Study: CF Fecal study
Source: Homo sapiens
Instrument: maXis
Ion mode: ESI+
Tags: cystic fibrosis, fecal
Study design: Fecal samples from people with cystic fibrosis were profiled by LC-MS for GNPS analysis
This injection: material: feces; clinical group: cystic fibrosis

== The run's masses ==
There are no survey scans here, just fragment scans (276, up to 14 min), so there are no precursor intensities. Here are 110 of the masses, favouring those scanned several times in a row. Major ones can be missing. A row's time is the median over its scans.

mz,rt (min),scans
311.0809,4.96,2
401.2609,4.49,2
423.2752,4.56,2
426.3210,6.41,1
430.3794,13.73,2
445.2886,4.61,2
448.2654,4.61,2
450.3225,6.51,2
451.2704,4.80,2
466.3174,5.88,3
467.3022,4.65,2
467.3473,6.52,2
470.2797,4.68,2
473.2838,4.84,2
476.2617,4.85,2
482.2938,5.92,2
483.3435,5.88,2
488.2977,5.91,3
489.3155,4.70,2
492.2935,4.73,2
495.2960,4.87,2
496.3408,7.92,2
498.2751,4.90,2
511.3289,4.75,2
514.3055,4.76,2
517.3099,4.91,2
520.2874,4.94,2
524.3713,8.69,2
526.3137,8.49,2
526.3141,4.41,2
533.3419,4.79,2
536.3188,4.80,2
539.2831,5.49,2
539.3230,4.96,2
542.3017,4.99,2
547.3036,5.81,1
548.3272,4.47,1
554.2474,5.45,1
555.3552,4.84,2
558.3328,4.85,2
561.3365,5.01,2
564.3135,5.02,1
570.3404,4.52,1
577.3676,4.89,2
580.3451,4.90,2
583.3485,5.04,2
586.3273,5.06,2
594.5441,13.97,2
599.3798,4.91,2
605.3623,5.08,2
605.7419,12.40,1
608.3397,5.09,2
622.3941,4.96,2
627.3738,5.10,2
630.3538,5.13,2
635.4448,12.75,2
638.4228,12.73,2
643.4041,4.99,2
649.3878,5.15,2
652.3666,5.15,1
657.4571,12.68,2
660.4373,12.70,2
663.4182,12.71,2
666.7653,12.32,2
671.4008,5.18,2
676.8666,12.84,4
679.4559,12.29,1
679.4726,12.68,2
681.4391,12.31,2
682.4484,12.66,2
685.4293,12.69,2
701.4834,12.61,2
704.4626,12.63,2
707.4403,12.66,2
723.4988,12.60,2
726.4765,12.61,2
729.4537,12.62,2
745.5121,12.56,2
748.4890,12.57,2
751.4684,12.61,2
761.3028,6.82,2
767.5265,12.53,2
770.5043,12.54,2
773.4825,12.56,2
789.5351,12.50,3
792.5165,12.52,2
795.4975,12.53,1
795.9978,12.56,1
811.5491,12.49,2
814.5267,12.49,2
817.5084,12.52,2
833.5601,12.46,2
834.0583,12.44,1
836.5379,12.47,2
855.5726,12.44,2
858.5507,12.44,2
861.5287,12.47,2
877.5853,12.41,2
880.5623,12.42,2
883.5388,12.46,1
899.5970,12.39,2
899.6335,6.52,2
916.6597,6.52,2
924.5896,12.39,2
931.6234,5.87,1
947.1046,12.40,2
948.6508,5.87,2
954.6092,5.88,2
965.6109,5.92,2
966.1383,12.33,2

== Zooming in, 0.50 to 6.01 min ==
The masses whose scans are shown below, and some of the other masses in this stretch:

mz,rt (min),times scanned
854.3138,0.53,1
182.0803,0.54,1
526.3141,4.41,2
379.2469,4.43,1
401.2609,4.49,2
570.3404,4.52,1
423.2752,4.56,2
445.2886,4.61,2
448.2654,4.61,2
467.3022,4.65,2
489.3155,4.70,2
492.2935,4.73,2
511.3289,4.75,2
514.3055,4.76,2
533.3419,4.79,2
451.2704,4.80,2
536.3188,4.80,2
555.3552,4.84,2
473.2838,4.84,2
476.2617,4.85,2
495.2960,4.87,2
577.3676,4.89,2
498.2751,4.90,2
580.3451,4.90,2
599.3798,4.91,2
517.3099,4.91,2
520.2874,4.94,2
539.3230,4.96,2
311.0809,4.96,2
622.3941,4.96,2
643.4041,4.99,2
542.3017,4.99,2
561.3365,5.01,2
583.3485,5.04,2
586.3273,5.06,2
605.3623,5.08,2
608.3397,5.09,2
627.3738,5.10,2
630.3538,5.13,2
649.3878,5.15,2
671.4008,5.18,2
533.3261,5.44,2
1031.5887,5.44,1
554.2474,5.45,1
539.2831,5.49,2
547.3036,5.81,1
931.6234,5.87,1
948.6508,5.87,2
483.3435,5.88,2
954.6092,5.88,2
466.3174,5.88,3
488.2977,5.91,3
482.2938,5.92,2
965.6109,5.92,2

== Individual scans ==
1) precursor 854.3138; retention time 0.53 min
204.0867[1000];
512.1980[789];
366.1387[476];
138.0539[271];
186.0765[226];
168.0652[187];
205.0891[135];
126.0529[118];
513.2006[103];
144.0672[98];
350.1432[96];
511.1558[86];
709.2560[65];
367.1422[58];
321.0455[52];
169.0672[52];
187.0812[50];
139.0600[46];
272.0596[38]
Likely formula C32H55NO25 ([M+H]+, ion C32H56NO25+). Confidence 0.99.
Chance of each structure for C32H55NO25 [M+H]+: CC(=O)NC1C(OC2C(CO)OC(OC3C(CO)OC(O)C(O)C3O)C(O)C2O)OC(CO)C(OC2OC(CO)C(O)C(O)C2O)C1OC1OC(C)C(O)C(O)C1O 0.06; Glycan LNFP III, CC(=O)NC1C(OC2C(O)C(CO)OC(OC3C(CO)OC(O)C(O)C3O)C2O)OC(CO)C(OC2OC(CO)C(O)C(O)C2O)C1OC1OC(C)C(O)C(O)C1O 0.05; Glycan LNFP I, CC(=O)NC1C(OC2C(O)C(CO)OC(OC3C(CO)OC(O)C(O)C3O)C2O)OC(CO)C(O)C1OC1OC(CO)C(O)C(O)C1OC1OC(C)C(O)C(O)C1O 0.05; Lacto-N-fucopentaose-2, CC(=O)NC1C(OC2C(O)C(CO)OC(OC(C(O)CO)C(O)C(O)C=O)C2O)OC(CO)C(OC2OC(C)C(O)C(O)C2O)C1OC1OC(CO)C(O)C(O)C1O 0.04; CC(=O)NC1C(OC2C(O)C(CO)OC(OC3C(CO)OC(O)C(O)C3O)C2O)OC(CO)C(OC2OC(C)C(O)C(O)C2O)C1OC1OC(CO)C(O)C(O)C1O 0.04; other 0.76

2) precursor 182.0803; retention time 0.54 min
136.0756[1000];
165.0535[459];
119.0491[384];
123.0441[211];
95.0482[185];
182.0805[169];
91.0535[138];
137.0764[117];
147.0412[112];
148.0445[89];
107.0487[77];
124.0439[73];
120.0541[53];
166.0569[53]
Assigned product ions: 165.0535 C9H9O3+, 136.0756 C8H10NO+, 119.0491 C8H7O+. Composition C9H12NO3+; not identified further. Confidence 1.00.

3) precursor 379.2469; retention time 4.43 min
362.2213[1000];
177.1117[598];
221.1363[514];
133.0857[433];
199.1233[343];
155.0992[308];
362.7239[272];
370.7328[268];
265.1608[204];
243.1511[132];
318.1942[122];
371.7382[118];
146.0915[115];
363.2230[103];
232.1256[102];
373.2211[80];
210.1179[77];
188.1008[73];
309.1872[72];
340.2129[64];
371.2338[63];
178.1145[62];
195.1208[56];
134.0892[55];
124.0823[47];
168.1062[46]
Losses from the precursor: NH3 to 362.2213. Fragments with one fitting formula: 146.0915 C5H12N3O2+. Formula: undetermined. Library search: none.

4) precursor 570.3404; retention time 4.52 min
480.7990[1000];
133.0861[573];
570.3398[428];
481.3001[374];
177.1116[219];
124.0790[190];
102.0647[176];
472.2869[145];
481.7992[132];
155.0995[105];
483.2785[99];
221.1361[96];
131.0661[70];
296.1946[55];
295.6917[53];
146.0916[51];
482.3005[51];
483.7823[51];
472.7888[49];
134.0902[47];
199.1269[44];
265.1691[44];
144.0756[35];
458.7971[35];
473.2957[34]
Fragments with one fitting formula: 146.0916 C5H12N3O2+. Formula: undetermined. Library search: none.

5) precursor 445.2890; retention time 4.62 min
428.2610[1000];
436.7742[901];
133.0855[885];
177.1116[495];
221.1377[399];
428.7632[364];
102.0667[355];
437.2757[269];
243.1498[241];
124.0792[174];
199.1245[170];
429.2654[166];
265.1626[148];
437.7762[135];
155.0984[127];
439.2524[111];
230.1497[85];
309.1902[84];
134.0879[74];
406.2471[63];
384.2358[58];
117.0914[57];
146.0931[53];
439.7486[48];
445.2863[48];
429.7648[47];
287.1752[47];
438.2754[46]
Losses from the precursor: NH3 to 428.2610. Fragments with one fitting formula: 117.0914 C6H13O2+. Formula: undetermined. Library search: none.

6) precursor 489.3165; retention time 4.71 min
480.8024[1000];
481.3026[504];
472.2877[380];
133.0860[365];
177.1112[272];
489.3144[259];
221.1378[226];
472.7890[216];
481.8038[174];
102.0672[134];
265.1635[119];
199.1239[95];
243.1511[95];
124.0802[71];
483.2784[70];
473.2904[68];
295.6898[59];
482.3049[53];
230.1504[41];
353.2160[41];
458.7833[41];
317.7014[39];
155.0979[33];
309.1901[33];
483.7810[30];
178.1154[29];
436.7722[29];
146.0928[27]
Losses from the precursor: NH3 to 472.2877. Formula: undetermined. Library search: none.

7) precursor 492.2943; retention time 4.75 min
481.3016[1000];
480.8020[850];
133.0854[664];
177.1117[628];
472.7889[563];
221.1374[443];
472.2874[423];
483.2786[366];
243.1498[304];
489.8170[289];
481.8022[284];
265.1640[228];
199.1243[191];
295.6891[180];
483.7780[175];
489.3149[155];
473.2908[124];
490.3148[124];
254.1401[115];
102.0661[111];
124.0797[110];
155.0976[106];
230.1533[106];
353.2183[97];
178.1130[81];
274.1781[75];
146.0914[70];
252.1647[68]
Losses from the precursor: HF to 472.2874. Fragments with one fitting formula: 146.0914 C5H12N3O2+. Formula: undetermined. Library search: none.

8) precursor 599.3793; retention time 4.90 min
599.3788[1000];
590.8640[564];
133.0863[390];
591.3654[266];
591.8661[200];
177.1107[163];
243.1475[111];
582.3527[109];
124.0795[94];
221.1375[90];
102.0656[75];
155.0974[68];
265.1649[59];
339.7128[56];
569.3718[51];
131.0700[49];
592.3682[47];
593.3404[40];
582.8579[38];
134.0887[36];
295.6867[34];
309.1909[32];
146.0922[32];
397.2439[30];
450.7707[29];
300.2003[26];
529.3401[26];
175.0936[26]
Losses from the precursor: NH3 to 582.3527. Fragments with one fitting formula: 102.0656 C3H8N3O+. Formula: undetermined. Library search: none.

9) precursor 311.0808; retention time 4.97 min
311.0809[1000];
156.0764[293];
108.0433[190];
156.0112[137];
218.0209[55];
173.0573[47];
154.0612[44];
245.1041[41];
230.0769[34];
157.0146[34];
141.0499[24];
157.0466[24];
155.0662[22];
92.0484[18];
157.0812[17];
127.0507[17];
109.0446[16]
[M+H]+ of C12H14N4O4S: Sulfadimethoxine, COc1cc(NS(=O)(=O)c2ccc(N)cc2)nc(OC)n1, or an isomer much like it. Confidence 0.99.
Chance of each structure for C12H14N4O4S [M+H]+: Sulfadimethoxine, COc1cc(NS(=O)(=O)c2ccc(N)cc2)nc(OC)n1 0.39; sulphamoprine, COc1cc(OC)nc(NS(=O)(=O)c2ccc(N)cc2)n1 0.09; Sulfadoxine, COc1ncnc(NS(=O)(=O)c2ccc(N)cc2)c1OC 0.05; other 0.47

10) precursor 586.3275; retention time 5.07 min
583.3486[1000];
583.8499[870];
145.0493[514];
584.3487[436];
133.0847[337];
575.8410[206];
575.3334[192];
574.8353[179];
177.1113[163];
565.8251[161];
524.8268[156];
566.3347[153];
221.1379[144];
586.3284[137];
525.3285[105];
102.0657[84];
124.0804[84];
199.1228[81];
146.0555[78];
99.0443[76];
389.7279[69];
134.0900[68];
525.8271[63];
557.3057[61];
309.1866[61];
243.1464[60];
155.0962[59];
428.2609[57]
Fragments with one fitting formula: 102.0657 C3H8N3O+, 99.0443 C5H7O2+. Formula: undetermined. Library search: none.

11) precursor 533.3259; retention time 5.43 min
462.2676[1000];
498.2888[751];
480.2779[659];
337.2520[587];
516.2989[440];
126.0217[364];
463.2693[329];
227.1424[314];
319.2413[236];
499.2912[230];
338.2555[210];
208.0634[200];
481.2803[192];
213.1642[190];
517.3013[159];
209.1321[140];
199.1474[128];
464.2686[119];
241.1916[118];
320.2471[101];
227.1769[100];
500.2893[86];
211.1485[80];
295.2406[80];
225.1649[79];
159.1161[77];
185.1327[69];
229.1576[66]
Assigned product ions: 516.2989 C26H46NO7S+, 498.2888 C26H44NO6S+, 480.2779 C26H42NO5S+, 462.2676 C26H40NO4S+. Formula C26H45NO7S, ion [M+NH4]+. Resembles Taurocholic acid (CC(CCC(=O)NCCS(=O)(=O)O)C1CCC2C3C(O)CC4CC(O)CCC4(C)C3CC(O)C12C) but not peak for peak; possibly an isomer.

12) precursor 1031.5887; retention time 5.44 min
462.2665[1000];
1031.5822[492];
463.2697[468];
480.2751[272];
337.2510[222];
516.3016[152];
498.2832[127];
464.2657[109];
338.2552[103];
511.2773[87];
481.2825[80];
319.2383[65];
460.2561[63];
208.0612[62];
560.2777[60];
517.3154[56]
Comes out with scan 11, and the two masses fit one molecule, C26H45NO7S, as [M+NH4]+ there and [2M+H]+ here. That would make the ion C52H91N2O14S2+.

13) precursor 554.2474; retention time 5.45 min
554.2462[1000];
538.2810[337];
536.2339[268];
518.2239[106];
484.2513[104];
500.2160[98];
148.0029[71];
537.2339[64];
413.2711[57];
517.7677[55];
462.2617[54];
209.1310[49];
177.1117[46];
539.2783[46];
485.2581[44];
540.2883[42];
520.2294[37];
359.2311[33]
Losses from the precursor: H2O to 536.2339, 2 H2O to 518.2239, 3 H2O to 500.2160. Formula: undetermined. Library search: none.

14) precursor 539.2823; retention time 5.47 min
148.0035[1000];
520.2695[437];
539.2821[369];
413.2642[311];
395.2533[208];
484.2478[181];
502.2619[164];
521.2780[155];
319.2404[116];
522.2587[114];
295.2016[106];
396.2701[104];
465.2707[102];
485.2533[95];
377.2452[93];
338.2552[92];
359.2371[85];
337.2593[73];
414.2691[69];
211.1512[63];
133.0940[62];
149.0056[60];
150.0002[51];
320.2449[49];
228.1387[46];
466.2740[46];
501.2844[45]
Ion C23H40N8O5P+; neutral C23H39N8O5P, RDBE 9; structure open.

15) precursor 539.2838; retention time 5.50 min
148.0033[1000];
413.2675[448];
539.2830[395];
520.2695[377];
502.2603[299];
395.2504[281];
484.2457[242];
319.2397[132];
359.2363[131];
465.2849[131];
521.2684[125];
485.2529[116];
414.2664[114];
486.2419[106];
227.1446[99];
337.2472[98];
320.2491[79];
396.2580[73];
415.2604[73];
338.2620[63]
Losses from the precursor: 3 H2O to 485.2529, C2H2O3 to 465.2849. Formula: undetermined. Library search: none.

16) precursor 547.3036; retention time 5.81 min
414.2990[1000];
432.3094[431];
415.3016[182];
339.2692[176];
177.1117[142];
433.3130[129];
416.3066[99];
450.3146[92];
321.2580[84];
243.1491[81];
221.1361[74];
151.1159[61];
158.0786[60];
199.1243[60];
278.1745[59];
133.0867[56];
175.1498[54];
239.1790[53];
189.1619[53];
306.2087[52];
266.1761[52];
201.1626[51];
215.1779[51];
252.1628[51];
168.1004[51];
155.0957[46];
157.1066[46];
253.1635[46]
Likely formula C26H43NO8S ([M+NH4]+, ion C26H47N2O8S+). Confidence 0.79. Likely class: Steroids and steroid derivatives.
Chance of each structure for C26H43NO8S [M+NH4]+: CC(CCC(=O)NCC(=O)O)C1CCC2C3C(O)CC4CC(OS(=O)(=O)O)CCC4(C)C3CCC12C 0.20; glycochenodeoxycholic acid 7-sulfate, CC(CCC(=O)NCC(=O)O)C1CCC2C3C(OS(=O)(=O)O)CC4CC(O)CCC4(C)C3CCC12C 0.07; glycodeoxycholic acid 3-sulfate, CC(CCC(=O)NCC(=O)O)C1CCC2C3CCC4CC(OS(=O)(=O)O)CCC4(C)C3CC(O)C12C 0.06; other 0.67

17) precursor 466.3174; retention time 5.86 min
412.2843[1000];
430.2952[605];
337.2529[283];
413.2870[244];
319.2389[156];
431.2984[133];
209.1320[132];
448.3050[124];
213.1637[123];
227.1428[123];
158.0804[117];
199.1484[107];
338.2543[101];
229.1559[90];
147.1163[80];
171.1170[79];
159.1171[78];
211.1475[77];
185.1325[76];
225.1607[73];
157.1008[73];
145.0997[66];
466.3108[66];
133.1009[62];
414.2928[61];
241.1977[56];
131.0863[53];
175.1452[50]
Assigned ions: 430.2952 C26H40NO4+, 412.2843 C26H38NO3+, 337.2529 C24H33O+. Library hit: glycocholic acid; C26H43NO6; [M+H]+; CC(CCC(=O)NCC(=O)O)C1CCC2C3C(O)CC4CC(O)CCC4(C)C3CC(O)C12C. No standard was run, so an isomer is possible.

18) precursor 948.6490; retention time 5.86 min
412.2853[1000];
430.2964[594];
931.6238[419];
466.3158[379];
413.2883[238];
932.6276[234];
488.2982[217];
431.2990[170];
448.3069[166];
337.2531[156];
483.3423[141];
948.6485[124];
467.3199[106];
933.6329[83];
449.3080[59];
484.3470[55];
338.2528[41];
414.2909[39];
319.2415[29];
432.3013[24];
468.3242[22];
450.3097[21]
Appears at about the same time as scan 17, and the two masses fit one molecule, C26H43NO6, as [M+H]+ there and [2M+NH4]+ here. Losses from the precursor: NH3 to 931.6238. Tentatively glycocholic acid, CC(CCC(=O)NCC(=O)O)C1CCC2C3C(O)CC4CC(O)CCC4(C)C3CC(O)C12C or a related isomer (C26H43NO6, [2M+NH4]+). Confidence 0.51. Likely class: Steroids and steroid derivatives. This ion alone may not settle the call.

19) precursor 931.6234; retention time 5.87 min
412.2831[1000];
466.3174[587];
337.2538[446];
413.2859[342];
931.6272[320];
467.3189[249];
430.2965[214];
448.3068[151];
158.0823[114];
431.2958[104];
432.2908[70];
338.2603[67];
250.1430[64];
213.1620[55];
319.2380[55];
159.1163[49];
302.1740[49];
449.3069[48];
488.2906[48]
Elutes with scan 17, and the two masses fit one molecule, C26H43NO6, as [M+H]+ there and [2M+H]+ here. So this ion is probably C52H87N2O12+.

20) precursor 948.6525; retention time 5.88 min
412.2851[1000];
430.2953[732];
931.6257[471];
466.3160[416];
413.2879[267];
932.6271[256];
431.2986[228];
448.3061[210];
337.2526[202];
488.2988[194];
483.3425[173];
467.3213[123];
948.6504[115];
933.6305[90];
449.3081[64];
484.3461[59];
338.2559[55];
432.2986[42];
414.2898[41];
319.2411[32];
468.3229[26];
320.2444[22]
Appears at about the same time as scan 17, and together they fit one molecule, C26H43NO6, as [M+H]+ there and [2M+NH4]+ here. Losses from the precursor: NH3 to 931.6257. Tentatively glycocholic acid, CC(CCC(=O)NCC(=O)O)C1CCC2C3C(O)CC4CC(O)CCC4(C)C3CC(O)C12C or a related isomer (C26H43NO6, [2M+NH4]+). This ion alone may not settle the call. Confidence 0.52.

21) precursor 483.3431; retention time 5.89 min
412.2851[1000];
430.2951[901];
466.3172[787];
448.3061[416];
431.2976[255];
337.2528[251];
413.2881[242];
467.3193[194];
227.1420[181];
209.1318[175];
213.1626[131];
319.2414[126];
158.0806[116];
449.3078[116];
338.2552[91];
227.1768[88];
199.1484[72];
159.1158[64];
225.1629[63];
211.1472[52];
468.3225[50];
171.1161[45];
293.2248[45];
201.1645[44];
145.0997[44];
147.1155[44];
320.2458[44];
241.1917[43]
Appears at about the same time as scan 17, and the two masses fit one molecule, C26H43NO6, as [M+H]+ there and [M+NH4]+ here. So this ion is probably C26H47N2O6+.

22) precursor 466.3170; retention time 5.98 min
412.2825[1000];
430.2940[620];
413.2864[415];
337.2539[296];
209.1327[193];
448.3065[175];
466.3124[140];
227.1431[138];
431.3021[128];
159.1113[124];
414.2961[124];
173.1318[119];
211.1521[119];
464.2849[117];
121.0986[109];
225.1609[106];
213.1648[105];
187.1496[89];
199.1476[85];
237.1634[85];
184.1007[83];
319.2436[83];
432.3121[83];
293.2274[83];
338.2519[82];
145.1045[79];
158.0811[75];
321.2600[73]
Losses from the precursor: H2O to 448.3065, 2 H2O to 430.2940. [M+H]+ of C26H43NO6; best candidate, uncertain: glycocholic acid, CC(CCC(=O)NCC(=O)O)C1CCC2C3C(O)CC4CC(O)CCC4(C)C3CC(O)C12C. Confidence 0.52.
Chance of each structure for C26H43NO6 [M+H]+: glycocholic acid, CC(CCC(=O)NCC(=O)O)C1CCC2C3C(O)CC4CC(O)CCC4(C)C3CC(O)C12C 0.52; other 0.48

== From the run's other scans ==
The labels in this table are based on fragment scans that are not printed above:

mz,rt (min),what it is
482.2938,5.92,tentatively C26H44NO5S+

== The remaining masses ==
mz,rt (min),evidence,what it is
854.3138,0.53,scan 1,probably C32H55NO25 [M+H]+
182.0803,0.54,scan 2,C9H12NO3+
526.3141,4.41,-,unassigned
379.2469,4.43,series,"probably an ethoxylated polymer, in a series with steps of C2H4O"
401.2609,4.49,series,"probably an ethoxylated polymer, in a series with steps of C2H4O"
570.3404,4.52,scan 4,unassigned
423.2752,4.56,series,"probably an ethoxylated polymer, in a series with steps of C2H4O"
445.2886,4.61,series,"probably an ethoxylated polymer, in a series with steps of C2H4O"
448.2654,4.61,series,"probably an ethoxylated polymer, in a series with steps of C2H4O"
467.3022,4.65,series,"probably an ethoxylated polymer, in a series with steps of C2H4O"
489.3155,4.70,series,"probably an ethoxylated polymer, in a series with steps of C2H4O"
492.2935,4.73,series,"probably an ethoxylated polymer, in a series with steps of C2H4O"
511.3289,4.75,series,"probably an ethoxylated polymer, in a series with steps of C2H4O"
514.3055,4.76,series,"probably an ethoxylated polymer, in a series with steps of C2H4O"
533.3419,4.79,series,"probably an ethoxylated polymer, in a series with steps of C2H4O"
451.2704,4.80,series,"probably an ethoxylated polymer, in a series with steps of C2H4O"
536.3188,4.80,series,"probably an ethoxylated polymer, in a series with steps of C2H4O"
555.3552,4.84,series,"probably an ethoxylated polymer, in a series with steps of C2H4O"
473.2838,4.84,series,"probably an ethoxylated polymer, in a series with steps of C2H4O"
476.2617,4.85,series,"probably an ethoxylated polymer, in a series with steps of C2H4O"
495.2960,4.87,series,"probably an ethoxylated polymer, in a series with steps of C2H4O"
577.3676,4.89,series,"probably an ethoxylated polymer, in a series with steps of C2H4O"
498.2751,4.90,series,"probably an ethoxylated polymer, in a series with steps of C2H4O"
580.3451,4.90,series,"probably an ethoxylated polymer, in a series with steps of C2H4O"
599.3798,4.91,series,"probably an ethoxylated polymer, in a series with steps of C2H4O"
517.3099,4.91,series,"probably an ethoxylated polymer, in a series with steps of C2H4O"
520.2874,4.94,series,"probably an ethoxylated polymer, in a series with steps of C2H4O"
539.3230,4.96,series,"probably an ethoxylated polymer, in a series with steps of C2H4O"
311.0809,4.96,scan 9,"Sulfadimethoxine or an isomer, C12H14N4O4S [M+H]+, often an added standard"
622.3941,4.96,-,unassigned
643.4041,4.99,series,"probably an ethoxylated polymer, in a series with steps of C2H4O"
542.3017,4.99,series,"probably an ethoxylated polymer, in a series with steps of C2H4O"
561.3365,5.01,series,"probably an ethoxylated polymer, in a series with steps of C2H4O"
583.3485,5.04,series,"probably an ethoxylated polymer, in a series with steps of C2H4O"
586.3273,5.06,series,"probably an ethoxylated polymer, in a series with steps of C2H4O"
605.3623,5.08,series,"probably an ethoxylated polymer, in a series with steps of C2H4O"
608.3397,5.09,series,"probably an ethoxylated polymer, in a series with steps of C2H4O"
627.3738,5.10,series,"probably an ethoxylated polymer, in a series with steps of C2H4O"
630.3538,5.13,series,"probably an ethoxylated polymer, in a series with steps of C2H4O"
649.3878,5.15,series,"probably an ethoxylated polymer, in a series with steps of C2H4O"
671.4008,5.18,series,"probably an ethoxylated polymer, in a series with steps of C2H4O"
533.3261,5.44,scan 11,"tentatively Taurocholic acid or an isomer, C26H45NO7S [M+NH4]+"
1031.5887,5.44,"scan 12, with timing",probably [2M+H]+ of the molecule that gives 533.3261 (tentatively Taurocholic acid or an isomer)
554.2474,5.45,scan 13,unassigned
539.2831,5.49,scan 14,C23H40N8O5P+
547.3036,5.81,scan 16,probably C26H43NO8S [M+NH4]+
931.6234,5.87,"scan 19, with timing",probably [2M+H]+ of the molecule that gives 466.3174 (putatively glycocholic acid)
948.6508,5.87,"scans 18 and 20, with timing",probably [2M+NH4]+ of the molecule that gives 466.3174 (putatively glycocholic acid)
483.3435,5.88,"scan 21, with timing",probably [M+NH4]+ of the molecule that gives 466.3174 (putatively glycocholic acid)
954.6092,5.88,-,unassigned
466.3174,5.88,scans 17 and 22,"putatively glycocholic acid, C26H43NO6 [M+H]+"
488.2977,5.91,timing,probably [M+Na]+ of the molecule that gives 466.3174 (putatively glycocholic acid)
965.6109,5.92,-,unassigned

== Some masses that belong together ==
- At 5.44 min, 2 masses probably come from one molecule, tentatively Taurocholic acid or an isomer (C26H45NO7S): 533.3261 [M+NH4]+ and 1031.5887 [2M+H]+.
- At 5.88 min, 5 masses probably come from one molecule, putatively glycocholic acid (C26H43NO6): 466.3174 [M+H]+, 488.2977 [M+Na]+, 483.3435 [M+NH4]+, 931.6234 [2M+H]+ and 948.6508 [2M+NH4]+.